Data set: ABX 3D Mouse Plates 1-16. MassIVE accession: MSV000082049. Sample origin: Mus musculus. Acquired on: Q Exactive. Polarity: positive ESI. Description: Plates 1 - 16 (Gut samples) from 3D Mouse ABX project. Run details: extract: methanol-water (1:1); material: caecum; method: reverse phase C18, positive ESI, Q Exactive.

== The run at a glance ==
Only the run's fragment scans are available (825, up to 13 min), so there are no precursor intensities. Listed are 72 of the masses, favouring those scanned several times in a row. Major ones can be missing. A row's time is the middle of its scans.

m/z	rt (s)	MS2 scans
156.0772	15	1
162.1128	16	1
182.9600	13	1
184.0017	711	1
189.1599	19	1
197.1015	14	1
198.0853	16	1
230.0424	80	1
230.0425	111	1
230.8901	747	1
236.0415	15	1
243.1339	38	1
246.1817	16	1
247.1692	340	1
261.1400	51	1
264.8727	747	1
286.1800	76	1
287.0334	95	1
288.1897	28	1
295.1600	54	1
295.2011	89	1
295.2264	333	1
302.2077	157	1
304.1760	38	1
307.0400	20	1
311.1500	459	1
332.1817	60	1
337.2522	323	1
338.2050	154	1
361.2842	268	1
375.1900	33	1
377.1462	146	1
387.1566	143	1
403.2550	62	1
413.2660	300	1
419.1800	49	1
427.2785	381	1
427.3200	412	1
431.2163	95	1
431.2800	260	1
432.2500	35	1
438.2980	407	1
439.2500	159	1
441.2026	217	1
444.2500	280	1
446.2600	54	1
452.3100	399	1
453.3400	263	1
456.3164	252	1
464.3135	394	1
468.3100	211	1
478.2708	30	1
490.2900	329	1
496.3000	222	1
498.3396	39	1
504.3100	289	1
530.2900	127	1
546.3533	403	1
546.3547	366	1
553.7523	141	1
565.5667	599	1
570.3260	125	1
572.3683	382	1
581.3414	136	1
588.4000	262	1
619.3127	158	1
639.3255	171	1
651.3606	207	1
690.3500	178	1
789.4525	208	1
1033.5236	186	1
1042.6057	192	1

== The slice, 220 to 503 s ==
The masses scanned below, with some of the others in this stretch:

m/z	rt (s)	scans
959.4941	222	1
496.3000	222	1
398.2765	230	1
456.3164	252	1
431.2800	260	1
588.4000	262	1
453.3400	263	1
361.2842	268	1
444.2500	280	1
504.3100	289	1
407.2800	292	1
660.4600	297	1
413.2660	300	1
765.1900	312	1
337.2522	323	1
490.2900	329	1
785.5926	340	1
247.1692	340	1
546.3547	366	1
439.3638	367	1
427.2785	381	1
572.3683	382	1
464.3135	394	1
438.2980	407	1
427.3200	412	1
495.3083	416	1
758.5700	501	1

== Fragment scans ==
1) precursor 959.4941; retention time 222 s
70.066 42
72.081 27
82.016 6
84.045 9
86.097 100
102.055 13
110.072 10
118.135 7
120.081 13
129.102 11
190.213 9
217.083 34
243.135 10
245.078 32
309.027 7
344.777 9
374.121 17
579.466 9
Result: Fragments with one fitting formula: 120.081 C8H10N+, 102.055 C4H8NO2+, 86.097 C5H12N+, 84.045 C4H6NO+, 72.081 C4H10N+, 70.066 C4H8N+. Often a marker: 86.097 (leucine or isoleucine immonium), 70.066 (proline immonium); isomers are possible.

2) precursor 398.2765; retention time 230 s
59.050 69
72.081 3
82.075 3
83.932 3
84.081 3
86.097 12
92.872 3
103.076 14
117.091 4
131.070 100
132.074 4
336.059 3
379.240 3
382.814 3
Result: Likely formula C18H36O8 ([M+NH4]+, ion C18H40NO8+). Class: Organooxygen compounds.
Assigned peaks:
- 59.050: C3H7O+
- 103.076: C5H11O2+
- 131.070: C6H11O3+
Possible structures for C18H36O8 [M+NH4]+ (probability):
- 20% CC(O)COC(C)COC(C)COC(C)COC(C)COC(C)C(=O)O (in silico)
- 3% CC(O)COC(C)COC(C)COC(C)C(=O)OC(C)COC(C)CO
- 77% something else

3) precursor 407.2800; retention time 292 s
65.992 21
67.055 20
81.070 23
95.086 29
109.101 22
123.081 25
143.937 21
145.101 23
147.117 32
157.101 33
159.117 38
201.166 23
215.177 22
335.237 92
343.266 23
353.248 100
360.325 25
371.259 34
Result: Composition C24H39O5+; not identified further. Class: Steroids and steroid derivatives.
Assigned peaks:
- 67.055: C5H7+
- 81.070: C6H9+
- 95.086: C7H11+
- 109.101: C8H13+
- 123.081: C8H11O+
- 145.101: C11H13+
- 147.117: C11H15+
- 157.101: C12H13+
- 159.117: C12H15+
- 335.237: C24H31O+
- 353.248: C24H33O2+ (3 H2O lost)
- 371.259: C24H35O3+ (2 H2O lost)

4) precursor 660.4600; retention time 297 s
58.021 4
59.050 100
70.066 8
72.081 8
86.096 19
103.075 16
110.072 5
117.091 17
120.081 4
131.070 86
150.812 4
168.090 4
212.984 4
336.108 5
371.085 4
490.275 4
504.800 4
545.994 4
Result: Fragments with one fitting formula: 86.096 C5H12N+, 72.081 C4H10N+, 70.066 C4H8N+, 59.050 C3H7O+. Often a marker: 86.096 (leucine or isoleucine immonium); isomers are possible.

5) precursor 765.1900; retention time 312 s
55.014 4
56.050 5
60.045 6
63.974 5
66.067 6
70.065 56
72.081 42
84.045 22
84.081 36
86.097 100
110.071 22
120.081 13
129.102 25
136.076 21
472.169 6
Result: Fragments with one fitting formula: 136.076 C8H10NO+, 120.081 C8H10N+, 110.071 C5H8N3+, 86.097 C5H12N+, 84.081 C5H10N+, 84.045 C4H6NO+, 72.081 C4H10N+, 70.065 C4H8N+, 60.045 C2H6NO+. Often a marker: 136.076 (tyrosine immonium), 110.071 (histidine immonium), 86.097 (leucine or isoleucine immonium); isomers are possible.

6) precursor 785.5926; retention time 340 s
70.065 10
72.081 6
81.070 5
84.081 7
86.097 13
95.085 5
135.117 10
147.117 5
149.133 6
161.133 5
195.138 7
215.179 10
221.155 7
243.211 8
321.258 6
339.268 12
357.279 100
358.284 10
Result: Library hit: Deoxycholic acid; C24H40O4; [2M+H]+; CC(CCC(=O)O)C1CCC2C3CCC4CC(O)CCC4(C)C3CC(O)C12C. The spectrum does not separate it from ChenoDeoxyCholic acid (CC(CCC(=O)O)C1CCC2C3C(O)CC4CC(O)CCC4(C)C3CCC12C). (Lipids and lipid-like molecules / Steroids and steroid derivatives).
Assigned peaks:
- 81.070: C6H9+
- 95.085: C7H11+
- 135.117: C10H15+
- 147.117: C11H15+
- 149.133: C11H17+
- 161.133: C12H17+
- 195.138: C12H19O2+
- 215.179: C16H23+
- 221.155: C14H21O2+
- 243.211: C18H27+
- 321.258: C24H33+
- 339.268: C24H35O+
- 357.279: C24H37O2+

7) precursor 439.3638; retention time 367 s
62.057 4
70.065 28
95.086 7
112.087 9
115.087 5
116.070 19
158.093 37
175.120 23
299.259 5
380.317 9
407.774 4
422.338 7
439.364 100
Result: Likely formula C24H46N4O3 ([M+H]+, ion C24H47N4O3+). Class: Carboxylic acids and derivatives.
Assigned peaks:
- 70.065: C4H8N+
- 95.086: C7H11+
- 112.087: C5H10N3+
- 115.087: C5H11N2O+
- 116.070: C5H10NO2+
- 158.093: C6H12N3O2+
- 175.120: C6H15N4O2+
- 299.259: C18H35O3+ (C6H12N4 lost)
- 380.317: C23H42NO3+ (CH5N3 lost)
- 422.338: C24H44N3O3+ (NH3 lost)
- 439.364: precursor

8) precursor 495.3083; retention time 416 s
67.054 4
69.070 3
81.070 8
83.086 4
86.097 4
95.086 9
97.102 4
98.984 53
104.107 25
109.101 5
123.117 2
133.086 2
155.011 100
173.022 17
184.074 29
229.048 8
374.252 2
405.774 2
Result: Composition C29H44NaO5+; not identified further. This ion alone may not settle the call.
Assigned peaks:
- 81.070: C6H9+
- 83.086: C6H11+
- 95.086: C7H11+
- 97.102: C7H13+
- 109.101: C8H13+
- 173.022: C8H6NaO3+
- 229.048: C11H10NaO4+

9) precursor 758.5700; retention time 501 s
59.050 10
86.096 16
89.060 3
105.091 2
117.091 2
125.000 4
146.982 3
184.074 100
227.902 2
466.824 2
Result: [M+H]+ of PC 34:2, C42H80NO8P.
Assigned peaks:
- 59.050: C3H7O+
- 86.096: C5H12N+
- 184.074: C5H15NO4P+

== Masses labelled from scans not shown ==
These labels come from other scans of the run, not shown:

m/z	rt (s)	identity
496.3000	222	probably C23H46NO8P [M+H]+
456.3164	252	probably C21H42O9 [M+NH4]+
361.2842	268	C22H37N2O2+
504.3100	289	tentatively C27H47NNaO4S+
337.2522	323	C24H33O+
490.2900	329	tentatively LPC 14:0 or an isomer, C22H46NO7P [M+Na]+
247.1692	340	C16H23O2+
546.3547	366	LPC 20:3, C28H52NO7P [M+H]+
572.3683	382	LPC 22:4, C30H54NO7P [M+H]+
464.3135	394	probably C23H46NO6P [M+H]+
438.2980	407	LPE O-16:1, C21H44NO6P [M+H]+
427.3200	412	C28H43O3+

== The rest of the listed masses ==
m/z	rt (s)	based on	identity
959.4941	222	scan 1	unknown
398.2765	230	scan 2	probably C18H36O8 [M+NH4]+
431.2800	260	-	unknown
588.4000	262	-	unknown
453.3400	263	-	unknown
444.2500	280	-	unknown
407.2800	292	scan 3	C24H39O5+
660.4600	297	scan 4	unknown
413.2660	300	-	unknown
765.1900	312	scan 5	unknown
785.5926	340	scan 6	putatively Deoxycholic acid or an isomer, C24H40O4 [2M+H]+
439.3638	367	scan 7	probably C24H46N4O3 [M+H]+
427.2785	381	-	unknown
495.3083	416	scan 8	probably C29H44NaO5+
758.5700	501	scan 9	PC 34:2, C42H80NO8P [M+H]+